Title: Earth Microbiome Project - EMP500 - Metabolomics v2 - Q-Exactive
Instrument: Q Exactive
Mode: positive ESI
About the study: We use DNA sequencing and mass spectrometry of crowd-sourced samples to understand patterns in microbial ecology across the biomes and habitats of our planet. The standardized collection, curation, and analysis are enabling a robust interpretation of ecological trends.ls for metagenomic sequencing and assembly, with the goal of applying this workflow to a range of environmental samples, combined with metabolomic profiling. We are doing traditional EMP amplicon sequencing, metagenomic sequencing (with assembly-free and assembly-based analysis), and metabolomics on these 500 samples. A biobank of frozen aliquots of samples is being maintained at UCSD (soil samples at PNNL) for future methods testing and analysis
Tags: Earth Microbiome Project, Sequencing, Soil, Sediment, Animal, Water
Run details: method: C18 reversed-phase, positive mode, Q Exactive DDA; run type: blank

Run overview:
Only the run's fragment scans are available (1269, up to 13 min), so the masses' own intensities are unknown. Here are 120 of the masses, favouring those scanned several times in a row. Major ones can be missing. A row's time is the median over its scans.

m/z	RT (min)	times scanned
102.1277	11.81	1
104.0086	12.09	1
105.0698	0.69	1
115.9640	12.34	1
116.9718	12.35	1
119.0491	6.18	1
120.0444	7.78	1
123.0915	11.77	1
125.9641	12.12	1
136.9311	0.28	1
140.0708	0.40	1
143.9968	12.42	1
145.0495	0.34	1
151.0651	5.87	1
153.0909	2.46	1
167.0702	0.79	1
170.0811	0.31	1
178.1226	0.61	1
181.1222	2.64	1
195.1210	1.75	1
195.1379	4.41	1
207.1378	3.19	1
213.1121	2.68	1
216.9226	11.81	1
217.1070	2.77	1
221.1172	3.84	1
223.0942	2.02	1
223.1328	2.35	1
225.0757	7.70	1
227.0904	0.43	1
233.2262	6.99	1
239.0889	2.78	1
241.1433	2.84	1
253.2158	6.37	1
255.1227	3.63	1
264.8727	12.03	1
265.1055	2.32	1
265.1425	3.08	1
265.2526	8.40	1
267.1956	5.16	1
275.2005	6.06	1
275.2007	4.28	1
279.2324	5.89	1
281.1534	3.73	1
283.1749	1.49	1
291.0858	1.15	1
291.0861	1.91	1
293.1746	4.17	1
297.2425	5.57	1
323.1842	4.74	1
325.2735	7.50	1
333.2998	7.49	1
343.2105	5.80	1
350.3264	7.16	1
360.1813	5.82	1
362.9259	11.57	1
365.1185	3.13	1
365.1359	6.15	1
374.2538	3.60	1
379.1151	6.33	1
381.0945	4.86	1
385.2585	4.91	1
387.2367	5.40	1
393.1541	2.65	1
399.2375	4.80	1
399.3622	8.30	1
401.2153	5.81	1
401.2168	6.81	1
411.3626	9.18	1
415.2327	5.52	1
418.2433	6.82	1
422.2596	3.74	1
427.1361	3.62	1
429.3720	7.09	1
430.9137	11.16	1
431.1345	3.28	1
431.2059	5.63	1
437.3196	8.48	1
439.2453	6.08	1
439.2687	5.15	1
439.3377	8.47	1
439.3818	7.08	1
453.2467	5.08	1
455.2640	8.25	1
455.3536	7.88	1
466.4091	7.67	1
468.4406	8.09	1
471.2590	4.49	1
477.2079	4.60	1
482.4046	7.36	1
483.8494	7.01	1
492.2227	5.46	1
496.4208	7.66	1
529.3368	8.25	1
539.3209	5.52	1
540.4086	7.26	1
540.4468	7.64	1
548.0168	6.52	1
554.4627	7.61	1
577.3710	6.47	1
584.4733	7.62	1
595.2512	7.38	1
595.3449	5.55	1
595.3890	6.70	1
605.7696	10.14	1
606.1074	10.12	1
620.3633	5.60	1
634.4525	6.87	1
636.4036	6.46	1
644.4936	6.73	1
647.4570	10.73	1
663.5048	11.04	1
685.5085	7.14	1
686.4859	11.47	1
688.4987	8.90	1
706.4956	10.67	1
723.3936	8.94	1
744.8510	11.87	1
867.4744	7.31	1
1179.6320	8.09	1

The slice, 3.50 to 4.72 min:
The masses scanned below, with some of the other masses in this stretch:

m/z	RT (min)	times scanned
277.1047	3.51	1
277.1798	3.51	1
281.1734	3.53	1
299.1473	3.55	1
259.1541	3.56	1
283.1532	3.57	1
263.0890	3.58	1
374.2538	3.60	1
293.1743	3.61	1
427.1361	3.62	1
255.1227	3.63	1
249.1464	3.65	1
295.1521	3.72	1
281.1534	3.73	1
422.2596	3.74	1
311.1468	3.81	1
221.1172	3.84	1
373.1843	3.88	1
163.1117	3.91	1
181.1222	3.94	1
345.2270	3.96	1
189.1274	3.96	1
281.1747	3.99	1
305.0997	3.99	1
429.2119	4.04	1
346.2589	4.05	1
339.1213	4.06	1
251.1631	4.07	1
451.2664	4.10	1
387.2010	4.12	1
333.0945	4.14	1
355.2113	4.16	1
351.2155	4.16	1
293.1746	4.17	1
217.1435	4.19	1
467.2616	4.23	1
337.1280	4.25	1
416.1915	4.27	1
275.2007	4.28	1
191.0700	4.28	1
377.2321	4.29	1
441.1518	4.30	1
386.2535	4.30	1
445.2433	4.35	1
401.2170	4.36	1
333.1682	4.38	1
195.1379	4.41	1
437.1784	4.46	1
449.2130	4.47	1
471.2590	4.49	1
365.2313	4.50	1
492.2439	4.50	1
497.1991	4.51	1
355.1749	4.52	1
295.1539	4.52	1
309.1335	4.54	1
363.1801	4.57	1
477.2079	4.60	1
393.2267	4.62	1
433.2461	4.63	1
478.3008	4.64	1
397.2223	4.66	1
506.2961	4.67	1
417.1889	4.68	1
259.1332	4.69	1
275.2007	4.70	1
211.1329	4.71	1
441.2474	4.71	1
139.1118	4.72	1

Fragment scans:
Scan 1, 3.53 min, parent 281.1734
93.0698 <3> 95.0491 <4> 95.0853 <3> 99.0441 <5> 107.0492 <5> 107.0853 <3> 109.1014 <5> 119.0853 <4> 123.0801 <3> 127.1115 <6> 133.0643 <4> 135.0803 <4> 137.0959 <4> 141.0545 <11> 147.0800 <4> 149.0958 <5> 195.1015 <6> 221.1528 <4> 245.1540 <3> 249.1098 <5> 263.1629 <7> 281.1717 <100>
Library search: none. Formula candidates: C10H26N4O3P+ 0.78. The first would be C10H25N4O3P as [M+H]+. Under C10H26N4O3P+: fragment formulas: 109.1014 C8H13+, 107.0853 C8H11+, 95.0853 C7H11+, 93.0698 C7H9+. Losses from the precursor: H2O to 263.1629, C2H4O2 to 221.1528.

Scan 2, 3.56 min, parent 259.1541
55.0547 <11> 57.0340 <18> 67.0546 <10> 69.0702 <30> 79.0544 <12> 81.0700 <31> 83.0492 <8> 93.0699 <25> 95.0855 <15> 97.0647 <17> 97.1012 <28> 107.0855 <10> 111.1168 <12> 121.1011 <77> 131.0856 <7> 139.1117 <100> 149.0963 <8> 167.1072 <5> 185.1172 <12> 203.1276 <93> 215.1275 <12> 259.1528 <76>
Best ion formula, uncertain: C13H23O5+. (p = 0.88).
Ranked candidates for C13H22O5 [M+H]+: 10-(oxiran-2-ylmethoxy)-10-oxodecanoic acid, O=C(O)CCCCCCCCC(=O)OCC1CO1 (25%) | not listed (75%)
Assigned peaks: 259.1528 C13H23O5+ (precursor) | 215.1275 C11H19O4+ loss of C2H4O | 203.1276 C10H19O4+ loss of C3H4O | 185.1172 C10H17O3+ loss of C3H6O2 | 167.1072 C10H15O2+ loss of C3H8O3 | 149.0963 C10H13O+ | 139.1117 C9H15O+ | 131.0856 C10H11+ | 121.1011 C9H13+ | 111.1168 C8H15+ | 107.0855 C8H11+ | 97.1012 C7H13+ | 97.0647 C6H9O+ | 95.0855 C7H11+ | 93.0699 C7H9+ | 83.0492 C5H7O+ | 81.0700 C6H9+ | 79.0544 C6H7+ | 69.0702 C5H9+ | 67.0546 C5H7+ | 57.0340 C3H5O+ | 55.0547 C4H7+

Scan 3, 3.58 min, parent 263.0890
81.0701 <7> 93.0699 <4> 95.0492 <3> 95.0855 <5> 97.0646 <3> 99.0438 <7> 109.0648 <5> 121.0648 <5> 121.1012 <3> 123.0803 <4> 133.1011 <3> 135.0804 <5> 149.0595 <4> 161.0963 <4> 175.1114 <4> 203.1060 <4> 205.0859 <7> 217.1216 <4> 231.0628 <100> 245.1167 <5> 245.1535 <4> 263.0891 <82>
Ion C12H16NaO5+, likely [M+Na]+ of C12H16O5; structure open. (p = 0.93).
Assigned peaks: 263.0891 C12H16NaO5+ (precursor) | 231.0628 C11H12NaO4+ loss of CH4O | 205.0859 C12H13O3+ | 135.0804 C9H11O+ | 121.0648 C8H9O+ | 109.0648 C7H9O+ | 99.0438 C5H7O2+ | 95.0855 C7H11+ | 93.0699 C7H9+ | 81.0701 C6H9+

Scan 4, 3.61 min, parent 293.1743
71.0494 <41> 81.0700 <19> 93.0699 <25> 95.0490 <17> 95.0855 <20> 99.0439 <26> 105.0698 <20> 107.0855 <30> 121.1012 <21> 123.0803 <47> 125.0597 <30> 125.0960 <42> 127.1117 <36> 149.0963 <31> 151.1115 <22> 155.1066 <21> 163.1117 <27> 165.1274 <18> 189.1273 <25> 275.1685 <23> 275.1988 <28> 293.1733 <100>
The ion is C17H25O4+. (p = 0.98).
Assigned peaks: 293.1733 C17H25O4+ (precursor) | 189.1273 C13H17O+ | 165.1274 C11H17O+ | 163.1117 C11H15O+ | 155.1066 C9H15O2+ | 151.1115 C10H15O+ | 149.0963 C10H13O+ | 127.1117 C8H15O+ | 125.0960 C8H13O+ | 125.0597 C7H9O2+ | 123.0803 C8H11O+ | 121.1012 C9H13+ | 107.0855 C8H11+ | 105.0698 C8H9+ | 99.0439 C5H7O2+ | 95.0855 C7H11+ | 95.0490 C6H7O+ | 93.0699 C7H9+ | 81.0700 C6H9+ | 71.0494 C4H7O+

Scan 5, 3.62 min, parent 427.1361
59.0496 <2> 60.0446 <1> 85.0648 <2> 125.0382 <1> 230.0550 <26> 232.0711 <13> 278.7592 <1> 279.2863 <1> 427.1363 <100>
Ion C21H24NaO8+, likely [M+Na]+ of C21H24O8; structure open. (p = 0.95).
Ranked candidates for C21H24O8 [M+Na]+: armaosigenin, COc1cc(C(O)C(CO)Oc2c(OC)cc(C=CC=O)cc2OC)ccc1O (6%) | COC(=O)C=Cc1ccc(OC(CO)C(O)c2ccc(O)c(OC)c2)c(OC)c1 (4%) | not listed (90%)
Assigned peaks: 427.1363 C21H24NaO8+ (precursor) | 232.0711 C11H13NaO4+• | 230.0550 C11H11NaO4+• | 85.0648 C5H9O+ | 59.0496 C3H7O+

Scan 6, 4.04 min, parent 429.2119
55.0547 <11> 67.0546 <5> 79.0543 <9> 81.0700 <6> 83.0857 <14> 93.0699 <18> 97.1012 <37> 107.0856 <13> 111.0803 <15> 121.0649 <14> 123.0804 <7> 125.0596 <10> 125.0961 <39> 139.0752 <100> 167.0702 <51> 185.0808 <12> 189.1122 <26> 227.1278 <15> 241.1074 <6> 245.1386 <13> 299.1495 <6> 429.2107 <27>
The ion is C21H33O9+. (p = 0.95).
Assigned peaks: 429.2107 C21H33O9+ (precursor) | 299.1495 C15H23O6+ | 245.1386 C12H21O5+ | 241.1074 C12H17O5+ | 227.1278 C12H19O4+ | 189.1122 C9H17O4+ | 185.0808 C9H13O4+ | 167.0702 C9H11O3+ | 139.0752 C8H11O2+ | 125.0961 C8H13O+ | 125.0596 C7H9O2+ | 123.0804 C8H11O+ | 121.0649 C8H9O+ | 111.0803 C7H11O+ | 107.0856 C8H11+ | 97.1012 C7H13+ | 93.0699 C7H9+ | 83.0857 C6H11+ | 81.0700 C6H9+ | 79.0543 C6H7+ | 67.0546 C5H7+ | 55.0547 C4H7+

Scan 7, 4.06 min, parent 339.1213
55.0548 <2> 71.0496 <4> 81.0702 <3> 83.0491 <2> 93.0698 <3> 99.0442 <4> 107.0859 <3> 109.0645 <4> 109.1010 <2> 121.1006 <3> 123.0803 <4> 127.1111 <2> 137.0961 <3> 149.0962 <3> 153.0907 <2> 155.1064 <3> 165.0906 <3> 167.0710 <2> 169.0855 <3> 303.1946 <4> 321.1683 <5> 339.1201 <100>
Best ion formula, uncertain: C18H20NaO5+. (p = 0.66).
Assigned peaks: 339.1201 C18H20NaO5+ (precursor) | 169.0855 C9H13O3+ | 167.0710 C9H11O3+ | 165.0906 C10H13O2+ | 155.1064 C9H15O2+ | 153.0907 C9H13O2+ | 149.0962 C10H13O+ | 137.0961 C9H13O+ | 127.1111 C8H15O+ | 123.0803 C8H11O+ | 121.1006 C9H13+ | 109.1010 C8H13+ | 109.0645 C7H9O+ | 107.0859 C8H11+ | 99.0442 C5H7O2+ | 93.0698 C7H9+ | 83.0491 C5H7O+ | 81.0702 C6H9+ | 71.0496 C4H7O+ | 55.0548 C4H7+

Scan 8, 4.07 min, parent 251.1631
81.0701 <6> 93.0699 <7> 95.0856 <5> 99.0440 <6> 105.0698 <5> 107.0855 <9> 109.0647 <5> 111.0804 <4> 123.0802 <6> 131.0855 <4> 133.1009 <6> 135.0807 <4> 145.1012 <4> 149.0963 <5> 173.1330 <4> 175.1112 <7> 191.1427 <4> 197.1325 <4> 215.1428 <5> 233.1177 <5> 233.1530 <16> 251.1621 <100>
Level 3: related to the [M+H-2H2O]+ ion of Dihydroartemisinin, CC1CCC2C(C)C(O)OC3OC4(C)CCC1C32OO4, with +H2 (+2.0157 Da). Ion formula C15H23O3+. Treat the relationship as a lead only.
Assigned peaks: 251.1621 C15H23O3+ (precursor) | 233.1530 C15H21O2+ loss of H2O | 215.1428 C15H19O+ loss of 2 H2O | 191.1427 C13H19O+ loss of C2H4O2 | 175.1112 C12H15O+ loss of C3H8O2 | 173.1330 C13H17+ loss of C2H6O3 | 149.0963 C10H13O+ | 145.1012 C11H13+ | 135.0807 C9H11O+ | 133.1009 C10H13+ | 131.0855 C10H11+ | 123.0802 C8H11O+ | 111.0804 C7H11O+ | 109.0647 C7H9O+ | 107.0855 C8H11+ | 105.0698 C8H9+ | 95.0856 C7H11+ | 93.0699 C7H9+ | 81.0701 C6H9+

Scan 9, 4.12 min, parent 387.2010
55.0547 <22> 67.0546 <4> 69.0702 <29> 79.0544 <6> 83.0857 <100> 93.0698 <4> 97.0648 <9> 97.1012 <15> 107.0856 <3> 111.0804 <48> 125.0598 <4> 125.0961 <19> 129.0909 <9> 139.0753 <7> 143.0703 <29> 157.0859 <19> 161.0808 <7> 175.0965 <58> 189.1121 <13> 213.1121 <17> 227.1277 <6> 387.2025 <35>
Best ion formula, uncertain: C19H31O8+. (p = 0.88).
Assigned peaks: 387.2025 C19H31O8+ (precursor) | 227.1277 C12H19O4+ | 213.1121 C11H17O4+ | 189.1121 C9H17O4+ | 175.0965 C8H15O4+ | 161.0808 C7H13O4+ | 157.0859 C8H13O3+ | 143.0703 C7H11O3+ | 139.0753 C8H11O2+ | 129.0909 C7H13O2+ | 125.0961 C8H13O+ | 111.0804 C7H11O+ | 97.1012 C7H13+ | 97.0648 C6H9O+ | 83.0857 C6H11+ | 79.0544 C6H7+ | 69.0702 C5H9+ | 67.0546 C5H7+ | 55.0547 C4H7+

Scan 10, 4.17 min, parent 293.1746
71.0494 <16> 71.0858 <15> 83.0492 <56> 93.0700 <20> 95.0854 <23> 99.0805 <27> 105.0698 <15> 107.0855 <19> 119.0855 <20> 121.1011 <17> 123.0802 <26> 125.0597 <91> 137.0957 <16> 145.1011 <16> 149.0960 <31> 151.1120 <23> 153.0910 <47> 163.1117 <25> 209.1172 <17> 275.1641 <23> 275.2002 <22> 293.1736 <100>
The ion is C17H25O4+. (p = 0.99).
Assigned peaks: 293.1736 C17H25O4+ (precursor) | 275.1641 C17H23O3+ loss of H2O | 209.1172 C12H17O3+ loss of C5H8O | 163.1117 C11H15O+ | 153.0910 C9H13O2+ | 151.1120 C10H15O+ | 149.0960 C10H13O+ | 145.1011 C11H13+ | 137.0957 C9H13O+ | 125.0597 C7H9O2+ | 123.0802 C8H11O+ | 121.1011 C9H13+ | 119.0855 C9H11+ | 107.0855 C8H11+ | 105.0698 C8H9+ | 99.0805 C6H11O+ | 95.0854 C7H11+ | 93.0700 C7H9+ | 83.0492 C5H7O+ | 71.0858 C5H11+ | 71.0494 C4H7O+

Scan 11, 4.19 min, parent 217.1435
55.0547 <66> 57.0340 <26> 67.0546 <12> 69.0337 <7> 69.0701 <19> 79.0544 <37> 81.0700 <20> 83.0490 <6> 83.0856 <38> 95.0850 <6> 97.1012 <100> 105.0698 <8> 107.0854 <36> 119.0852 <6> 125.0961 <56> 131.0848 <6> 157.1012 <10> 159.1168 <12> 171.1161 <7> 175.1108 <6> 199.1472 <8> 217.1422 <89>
The ion is C11H21O4+. (p = 1.00).
Assigned peaks: 217.1422 C11H21O4+ (precursor) | 131.0848 C10H11+ | 125.0961 C8H13O+ loss of C3H8O3 | 119.0852 C9H11+ | 107.0854 C8H11+ | 105.0698 C8H9+ | 97.1012 C7H13+ | 95.0850 C7H11+ | 83.0856 C6H11+ | 83.0490 C5H7O+ | 81.0700 C6H9+ | 79.0544 C6H7+ | 69.0701 C5H9+ | 69.0337 C4H5O+ | 67.0546 C5H7+ | 57.0340 C3H5O+ | 55.0547 C4H7+

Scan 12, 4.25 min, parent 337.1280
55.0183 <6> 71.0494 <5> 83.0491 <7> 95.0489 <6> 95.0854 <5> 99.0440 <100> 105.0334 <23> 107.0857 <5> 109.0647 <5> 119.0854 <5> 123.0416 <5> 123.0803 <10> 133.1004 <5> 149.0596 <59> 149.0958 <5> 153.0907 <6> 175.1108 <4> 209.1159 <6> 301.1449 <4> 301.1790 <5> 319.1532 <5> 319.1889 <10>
Ion C17H21O7+, likely [M+H]+ of C17H20O7; structure open. (p = 0.86).
Assigned peaks: 175.1108 C12H15O+ | 153.0907 C9H13O2+ | 149.0958 C10H13O+ | 149.0596 C9H9O2+ | 133.1004 C10H13+ | 123.0803 C8H11O+ | 119.0854 C9H11+ | 109.0647 C7H9O+ | 107.0857 C8H11+ | 105.0334 C7H5O+ | 99.0440 C5H7O2+ | 95.0854 C7H11+ | 95.0489 C6H7O+ | 83.0491 C5H7O+ | 71.0494 C4H7O+ | 55.0183 C3H3O+

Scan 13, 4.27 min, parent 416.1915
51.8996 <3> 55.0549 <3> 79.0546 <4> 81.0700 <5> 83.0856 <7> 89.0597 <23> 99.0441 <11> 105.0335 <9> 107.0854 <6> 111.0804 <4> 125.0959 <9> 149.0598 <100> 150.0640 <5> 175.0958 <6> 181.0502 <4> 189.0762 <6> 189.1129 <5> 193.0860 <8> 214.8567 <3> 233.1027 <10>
Ion C19H30NO9+, likely [M+NH4]+ of C19H26O9; structure open. (p = 0.95).
Ranked candidates for C19H26O9 [M+NH4]+: O=C(CCC(=O)OCCOCCOC(=O)c1ccccc1)OCCOCCO (in silico) (21%) | not listed (79%)
Assigned peaks: 233.1027 C10H17O6+ | 193.0860 C11H13O3+ | 189.1129 C9H17O4+ | 189.0762 C8H13O5+ | 181.0502 C9H9O4+ | 175.0958 C8H15O4+ | 149.0598 C9H9O2+ | 125.0959 C8H13O+ | 111.0804 C7H11O+ | 107.0854 C8H11+ | 105.0335 C7H5O+ | 99.0441 C5H7O2+ | 89.0597 C4H9O2+ | 83.0856 C6H11+ | 81.0700 C6H9+

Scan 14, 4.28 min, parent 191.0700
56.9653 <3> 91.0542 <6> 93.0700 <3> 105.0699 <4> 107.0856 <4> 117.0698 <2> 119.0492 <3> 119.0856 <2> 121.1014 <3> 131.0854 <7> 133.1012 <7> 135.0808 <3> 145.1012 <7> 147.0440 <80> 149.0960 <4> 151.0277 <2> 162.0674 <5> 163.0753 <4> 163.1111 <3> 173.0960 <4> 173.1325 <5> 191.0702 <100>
The ion is C11H11O3+. (p = 1.00).
Assigned peaks: 191.0702 C11H11O3+ (precursor) | 163.0753 C10H11O2+ loss of CO | 147.0440 C9H7O2+ loss of C2H4O | 107.0856 C8H11+ loss of C3O3 | 105.0699 C8H9+ loss of C3H2O3 | 91.0542 C7H7+

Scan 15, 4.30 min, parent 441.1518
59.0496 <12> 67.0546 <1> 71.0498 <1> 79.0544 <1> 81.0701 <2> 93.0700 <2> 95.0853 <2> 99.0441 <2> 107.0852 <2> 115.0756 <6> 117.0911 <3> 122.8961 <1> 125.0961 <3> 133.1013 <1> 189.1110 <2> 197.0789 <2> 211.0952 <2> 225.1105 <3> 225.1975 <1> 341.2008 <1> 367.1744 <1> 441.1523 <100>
The ion is C22H26NaO8+. (p = 0.91).
Assigned peaks: 441.1523 C22H26NaO8+ (precursor) | 225.1105 C10H18NaO4+ | 197.0789 C8H14NaO4+ | 133.1013 C10H13+ | 125.0961 C8H13O+ | 117.0911 C6H13O2+ | 115.0756 C6H11O2+ | 107.0852 C8H11+ | 99.0441 C5H7O2+ | 95.0853 C7H11+ | 93.0700 C7H9+ | 81.0701 C6H9+ | 79.0544 C6H7+ | 71.0498 C4H7O+ | 67.0546 C5H7+ | 59.0496 C3H7O+

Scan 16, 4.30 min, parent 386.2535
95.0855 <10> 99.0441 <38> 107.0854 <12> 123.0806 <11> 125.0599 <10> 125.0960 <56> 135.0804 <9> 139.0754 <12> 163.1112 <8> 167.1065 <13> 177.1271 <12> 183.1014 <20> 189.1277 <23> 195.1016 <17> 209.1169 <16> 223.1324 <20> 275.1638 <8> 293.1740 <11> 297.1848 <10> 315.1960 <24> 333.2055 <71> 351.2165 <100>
Best ion formula, uncertain: C20H36NO6+. (p = 0.85).
Assigned peaks: 351.2165 C20H31O5+ loss of H2O + NH3 | 333.2055 C20H29O4+ loss of 2 H2O + NH3 | 315.1960 C20H27O3+ | 297.1848 C20H25O2+ | 293.1740 C17H25O4+ | 275.1638 C17H23O3+ | 223.1324 C13H19O3+ | 209.1169 C12H17O3+ | 195.1016 C11H15O3+ | 189.1277 C13H17O+ | 183.1014 C10H15O3+ | 177.1271 C12H17O+ | 167.1065 C10H15O2+ | 163.1112 C11H15O+ | 139.0754 C8H11O2+ | 135.0804 C9H11O+ | 125.0960 C8H13O+ | 125.0599 C7H9O2+ | 123.0806 C8H11O+ | 107.0854 C8H11+ | 99.0441 C5H7O2+ | 95.0855 C7H11+

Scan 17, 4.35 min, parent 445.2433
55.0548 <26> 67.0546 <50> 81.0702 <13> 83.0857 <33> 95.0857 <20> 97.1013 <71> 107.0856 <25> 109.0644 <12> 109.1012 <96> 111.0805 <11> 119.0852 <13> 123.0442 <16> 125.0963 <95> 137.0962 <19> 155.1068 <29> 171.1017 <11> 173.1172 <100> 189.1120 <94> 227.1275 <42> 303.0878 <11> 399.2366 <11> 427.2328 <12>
Ion C22H37O9+, likely [M+H]+ of C22H36O9; structure open. (p = 0.72).
Assigned peaks: 427.2328 C22H35O8+ loss of H2O | 399.2366 C21H35O7+ loss of CH2O2 | 227.1275 C12H19O4+ | 189.1120 C9H17O4+ | 173.1172 C9H17O3+ | 171.1017 C9H15O3+ | 155.1068 C9H15O2+ | 137.0962 C9H13O+ | 125.0963 C8H13O+ | 123.0442 C7H7O2+ | 119.0852 C9H11+ | 111.0805 C7H11O+ | 109.1012 C8H13+ | 109.0644 C7H9O+ | 107.0856 C8H11+ | 97.1013 C7H13+ | 95.0857 C7H11+ | 83.0857 C6H11+ | 81.0702 C6H9+ | 67.0546 C5H7+ | 55.0548 C4H7+

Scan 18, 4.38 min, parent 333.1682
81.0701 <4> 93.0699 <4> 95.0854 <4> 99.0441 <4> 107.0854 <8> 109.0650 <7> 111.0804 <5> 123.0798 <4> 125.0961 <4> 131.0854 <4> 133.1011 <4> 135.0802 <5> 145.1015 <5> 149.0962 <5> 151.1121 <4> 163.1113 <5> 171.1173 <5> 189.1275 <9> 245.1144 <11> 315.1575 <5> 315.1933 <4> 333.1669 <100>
Best ion formula, uncertain: C17H26NaO5+. (p = 0.56).
Assigned peaks: 333.1669 C17H26NaO5+ (precursor) | 315.1575 C17H24NaO4+ loss of H2O | 245.1144 C13H18NaO3+ loss of C4H8O2 | 189.1275 C13H17O+ | 171.1173 C13H15+ | 163.1113 C11H15O+ | 151.1121 C10H15O+ | 149.0962 C10H13O+ | 145.1015 C11H13+ | 135.0802 C9H11O+ | 133.1011 C10H13+ | 131.0854 C10H11+ | 125.0961 C8H13O+ | 123.0798 C8H11O+ | 111.0804 C7H11O+ | 109.0650 C7H9O+ | 107.0854 C8H11+ | 99.0441 C5H7O2+ | 95.0854 C7H11+ | 93.0699 C7H9+ | 81.0701 C6H9+

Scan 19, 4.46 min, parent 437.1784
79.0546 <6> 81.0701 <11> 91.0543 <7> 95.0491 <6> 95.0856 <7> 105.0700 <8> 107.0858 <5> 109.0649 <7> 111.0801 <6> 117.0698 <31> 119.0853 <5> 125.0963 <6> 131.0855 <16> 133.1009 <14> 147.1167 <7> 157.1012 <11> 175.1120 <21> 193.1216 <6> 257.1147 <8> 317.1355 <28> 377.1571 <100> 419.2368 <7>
Ion C20H30NaO9+, likely [M+Na]+ of C20H30O9; structure open. (p = 0.97).
Assigned peaks: 377.1571 C18H26NaO7+ loss of C2H4O2 | 317.1355 C16H22NaO5+ | 257.1147 C14H18NaO3+ | 193.1216 C12H17O2+ | 175.1120 C12H15O+ | 157.1012 C12H13+ | 147.1167 C11H15+ | 133.1009 C10H13+ | 131.0855 C10H11+ | 125.0963 C8H13O+ | 119.0853 C9H11+ | 117.0698 C9H9+ | 111.0801 C7H11O+ | 109.0649 C7H9O+ | 107.0858 C8H11+ | 105.0700 C8H9+ | 95.0856 C7H11+ | 95.0491 C6H7O+ | 91.0543 C7H7+ | 81.0701 C6H9+ | 79.0546 C6H7+

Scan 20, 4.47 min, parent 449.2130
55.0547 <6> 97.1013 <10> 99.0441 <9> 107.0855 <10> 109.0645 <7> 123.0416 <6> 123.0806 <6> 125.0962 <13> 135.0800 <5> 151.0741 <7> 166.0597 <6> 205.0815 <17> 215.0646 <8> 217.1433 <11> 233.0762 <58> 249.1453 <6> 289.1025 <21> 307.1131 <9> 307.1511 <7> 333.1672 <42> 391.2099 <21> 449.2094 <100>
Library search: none. Formula: undetermined. Small ions: 135.0800 C9H11O+, 125.0962 C8H13O+, 123.0806 C8H11O+, 109.0645 C7H9O+, 107.0855 C8H11+, 99.0441 C5H7O2+, 97.1013 C7H13+, 55.0547 C4H7+.

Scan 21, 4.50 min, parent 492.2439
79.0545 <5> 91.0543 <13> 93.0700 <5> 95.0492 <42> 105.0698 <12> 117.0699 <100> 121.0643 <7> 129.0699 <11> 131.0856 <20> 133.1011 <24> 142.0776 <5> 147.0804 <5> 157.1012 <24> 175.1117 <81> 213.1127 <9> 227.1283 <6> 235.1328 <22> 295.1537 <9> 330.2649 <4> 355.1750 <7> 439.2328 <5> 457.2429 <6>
Ion C22H38NO11+, likely [M+NH4]+ of C22H34O11; structure open. (p = 0.88).
Assigned peaks: 355.1750 C18H27O7+ | 330.2649 C18H36NO4+ | 295.1537 C16H23O5+ | 235.1328 C14H19O3+ | 227.1283 C12H19O4+ | 213.1127 C11H17O4+ | 175.1117 C12H15O+ | 157.1012 C12H13+ | 147.0804 C10H11O+ | 133.1011 C10H13+ | 131.0856 C10H11+ | 129.0699 C10H9+ | 121.0643 C8H9O+ | 117.0699 C9H9+ | 105.0698 C8H9+ | 95.0492 C6H7O+ | 93.0700 C7H9+ | 91.0543 C7H7+ | 79.0545 C6H7+

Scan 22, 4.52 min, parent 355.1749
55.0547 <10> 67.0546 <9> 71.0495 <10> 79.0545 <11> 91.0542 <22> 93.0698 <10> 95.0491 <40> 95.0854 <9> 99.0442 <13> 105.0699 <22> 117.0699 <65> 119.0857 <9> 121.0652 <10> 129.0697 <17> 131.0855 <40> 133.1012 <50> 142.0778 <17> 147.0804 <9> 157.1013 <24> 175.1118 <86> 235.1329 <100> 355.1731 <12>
Ion C18H27O7+, likely [M+H]+ of C18H26O7; structure open. (p = 0.96).
Assigned peaks: 355.1731 C18H27O7+ (precursor) | 235.1329 C14H19O3+ | 175.1118 C12H15O+ | 157.1013 C12H13+ | 147.0804 C10H11O+ | 142.0778 C11H10+• | 133.1012 C10H13+ | 131.0855 C10H11+ | 129.0697 C10H9+ | 121.0652 C8H9O+ | 119.0857 C9H11+ | 117.0699 C9H9+ | 105.0699 C8H9+ | 99.0442 C5H7O2+ | 95.0854 C7H11+ | 95.0491 C6H7O+ | 93.0698 C7H9+ | 91.0542 C7H7+ | 79.0545 C6H7+ | 71.0495 C4H7O+ | 67.0546 C5H7+ | 55.0547 C4H7+

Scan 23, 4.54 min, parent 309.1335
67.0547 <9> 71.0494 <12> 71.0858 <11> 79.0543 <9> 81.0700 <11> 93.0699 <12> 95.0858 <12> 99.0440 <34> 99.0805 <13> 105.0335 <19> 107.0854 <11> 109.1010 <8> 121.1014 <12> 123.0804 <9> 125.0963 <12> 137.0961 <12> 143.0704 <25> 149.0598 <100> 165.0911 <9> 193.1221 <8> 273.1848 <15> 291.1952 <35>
Ion C16H21O6+, likely [M+H]+ of C16H20O6; structure open. (p = 0.96).
Ranked candidates for C16H20O6 [M+H]+: CC(=O)CCC(=O)OCCOCCOC(=O)c1ccccc1 (in silico) (21%) | not listed (79%)
Assigned peaks: 193.1221 C12H17O2+ | 165.0911 C10H13O2+ | 149.0598 C9H9O2+ | 143.0704 C7H11O3+ | 137.0961 C9H13O+ | 125.0963 C8H13O+ | 123.0804 C8H11O+ | 121.1014 C9H13+ | 109.1010 C8H13+ | 107.0854 C8H11+ | 105.0335 C7H5O+ | 99.0805 C6H11O+ | 99.0440 C5H7O2+ | 95.0858 C7H11+ | 93.0699 C7H9+ | 81.0700 C6H9+ | 79.0543 C6H7+ | 71.0858 C5H11+ | 71.0494 C4H7O+ | 67.0547 C5H7+

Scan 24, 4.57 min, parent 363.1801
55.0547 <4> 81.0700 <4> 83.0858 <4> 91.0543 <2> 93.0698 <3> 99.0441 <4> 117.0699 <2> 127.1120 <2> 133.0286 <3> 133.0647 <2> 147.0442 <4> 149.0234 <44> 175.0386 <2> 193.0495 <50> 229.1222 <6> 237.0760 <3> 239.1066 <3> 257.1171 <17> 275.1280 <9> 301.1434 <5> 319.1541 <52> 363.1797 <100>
The ion is C20H27O6+. (p = 0.99).
Assigned peaks: 363.1797 C20H27O6+ (precursor) | 319.1541 C18H23O5+ loss of C2H4O | 301.1434 C18H21O4+ loss of C2H6O2 | 275.1280 C16H19O4+ loss of C4H8O2 | 257.1171 C16H17O3+ | 237.0760 C12H13O5+ | 229.1222 C15H17O2+ | 193.0495 C10H9O4+ | 175.0386 C10H7O3+ | 149.0234 C8H5O3+ | 147.0442 C9H7O2+ | 133.0286 C8H5O2+ | 117.0699 C9H9+ | 99.0441 C5H7O2+ | 93.0698 C7H9+ | 83.0858 C6H11+ | 81.0700 C6H9+ | 55.0547 C4H7+

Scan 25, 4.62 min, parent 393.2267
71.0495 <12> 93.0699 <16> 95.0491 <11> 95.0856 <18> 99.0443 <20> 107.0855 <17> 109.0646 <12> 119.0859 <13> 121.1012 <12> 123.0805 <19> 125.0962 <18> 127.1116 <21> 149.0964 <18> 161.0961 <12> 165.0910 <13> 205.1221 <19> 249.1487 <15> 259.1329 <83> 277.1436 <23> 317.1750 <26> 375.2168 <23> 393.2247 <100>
The ion is C22H33O6+. Another ion of the same compound would help confirm this. (p = 0.96).
Assigned peaks: 393.2247 C22H33O6+ (precursor) | 375.2168 C22H31O5+ loss of H2O | 317.1750 C19H25O4+ loss of C3H8O2 | 277.1436 C16H21O4+ | 259.1329 C16H19O3+ | 249.1487 C15H21O3+ | 205.1221 C13H17O2+ | 165.0910 C10H13O2+ | 161.0961 C11H13O+ | 149.0964 C10H13O+ | 127.1116 C8H15O+ | 125.0962 C8H13O+ | 123.0805 C8H11O+ | 121.1012 C9H13+ | 119.0859 C9H11+ | 109.0646 C7H9O+ | 107.0855 C8H11+ | 99.0443 C5H7O2+ | 95.0856 C7H11+ | 95.0491 C6H7O+ | 93.0699 C7H9+ | 71.0495 C4H7O+

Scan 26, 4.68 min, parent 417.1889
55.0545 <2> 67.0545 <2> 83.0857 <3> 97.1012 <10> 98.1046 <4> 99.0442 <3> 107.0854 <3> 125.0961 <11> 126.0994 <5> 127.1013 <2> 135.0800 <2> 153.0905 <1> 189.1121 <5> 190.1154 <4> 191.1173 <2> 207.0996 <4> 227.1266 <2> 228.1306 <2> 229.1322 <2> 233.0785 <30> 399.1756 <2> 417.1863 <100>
Ion C21H30NaO7+, likely [M+Na]+ of C21H30O7; structure open. A better scan would help confirm this. (p = 0.82).
Assigned peaks: 417.1863 C21H30NaO7+ (precursor) | 233.0785 C11H14NaO4+ | 207.0996 C10H16NaO3+ | 189.1121 C9H17O4+ | 153.0905 C9H13O2+ | 135.0800 C9H11O+ | 125.0961 C8H13O+ | 107.0854 C8H11+ | 99.0442 C5H7O2+ | 97.1012 C7H13+ | 83.0857 C6H11+ | 67.0545 C5H7+ | 55.0545 C4H7+

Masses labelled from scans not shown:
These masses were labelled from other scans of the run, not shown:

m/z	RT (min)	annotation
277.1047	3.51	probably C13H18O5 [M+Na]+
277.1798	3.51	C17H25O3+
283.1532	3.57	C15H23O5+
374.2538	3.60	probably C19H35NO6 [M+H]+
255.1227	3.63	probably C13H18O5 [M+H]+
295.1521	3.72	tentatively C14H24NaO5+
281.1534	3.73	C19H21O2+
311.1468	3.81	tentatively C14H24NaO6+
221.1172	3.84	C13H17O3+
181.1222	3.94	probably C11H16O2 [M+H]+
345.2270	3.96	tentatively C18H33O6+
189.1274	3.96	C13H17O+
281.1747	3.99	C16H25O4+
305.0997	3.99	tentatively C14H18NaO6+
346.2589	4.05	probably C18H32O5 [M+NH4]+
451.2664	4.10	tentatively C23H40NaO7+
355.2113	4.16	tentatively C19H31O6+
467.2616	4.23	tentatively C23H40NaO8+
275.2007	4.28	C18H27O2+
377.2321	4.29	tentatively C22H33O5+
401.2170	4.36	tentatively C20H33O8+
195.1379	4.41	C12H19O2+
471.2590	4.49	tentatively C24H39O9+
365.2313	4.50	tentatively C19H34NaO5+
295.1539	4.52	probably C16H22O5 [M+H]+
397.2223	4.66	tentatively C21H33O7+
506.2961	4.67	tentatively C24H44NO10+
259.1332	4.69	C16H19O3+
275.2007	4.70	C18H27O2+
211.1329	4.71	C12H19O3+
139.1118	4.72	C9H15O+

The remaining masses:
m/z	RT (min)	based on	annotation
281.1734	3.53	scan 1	unassigned
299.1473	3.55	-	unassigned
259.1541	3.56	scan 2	tentatively C13H23O5+
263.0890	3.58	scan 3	probably C12H16O5 [M+Na]+
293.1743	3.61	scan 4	C17H25O4+
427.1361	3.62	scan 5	probably C21H24O8 [M+Na]+
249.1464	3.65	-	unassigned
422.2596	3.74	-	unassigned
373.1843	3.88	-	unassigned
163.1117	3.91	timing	probably [M+H-H2O]+ of the molecule that gives 181.1222 (C11H16O2)
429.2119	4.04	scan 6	C21H33O9+
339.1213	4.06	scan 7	tentatively C18H20NaO5+
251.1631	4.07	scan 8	C15H23O3+
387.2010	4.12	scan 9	tentatively C19H31O8+
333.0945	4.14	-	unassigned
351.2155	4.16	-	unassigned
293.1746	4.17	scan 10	C17H25O4+
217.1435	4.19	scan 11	C11H21O4+
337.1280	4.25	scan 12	probably C17H20O7 [M+H]+
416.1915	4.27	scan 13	probably C19H26O9 [M+NH4]+
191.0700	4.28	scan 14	C11H11O3+
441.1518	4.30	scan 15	C22H26NaO8+
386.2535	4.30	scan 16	tentatively C20H36NO6+
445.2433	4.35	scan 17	probably C22H36O9 [M+H]+
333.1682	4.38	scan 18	tentatively C17H26NaO5+
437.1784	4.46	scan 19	probably C20H30O9 [M+Na]+
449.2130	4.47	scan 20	unassigned
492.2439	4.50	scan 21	probably C22H34O11 [M+NH4]+
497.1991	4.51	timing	probably [M+Na]+ of the molecule that gives 492.2439 (C22H34O11)
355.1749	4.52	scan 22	probably C18H26O7 [M+H]+
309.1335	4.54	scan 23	probably C16H20O6 [M+H]+
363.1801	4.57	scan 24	C20H27O6+
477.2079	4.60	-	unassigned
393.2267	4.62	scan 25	probably C22H33O6+
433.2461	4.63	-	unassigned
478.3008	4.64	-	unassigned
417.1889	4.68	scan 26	probably C21H30O7 [M+Na]+
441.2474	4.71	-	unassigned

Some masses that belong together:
- At 3.94 min, 2 masses probably come from one molecule, C11H16O2: 181.1222 [M+H]+ and 163.1117 [M+H-H2O]+.
- At 4.50 min, 2 masses probably come from one molecule, C22H34O11: 492.2439 [M+NH4]+ and 497.1991 [M+Na]+.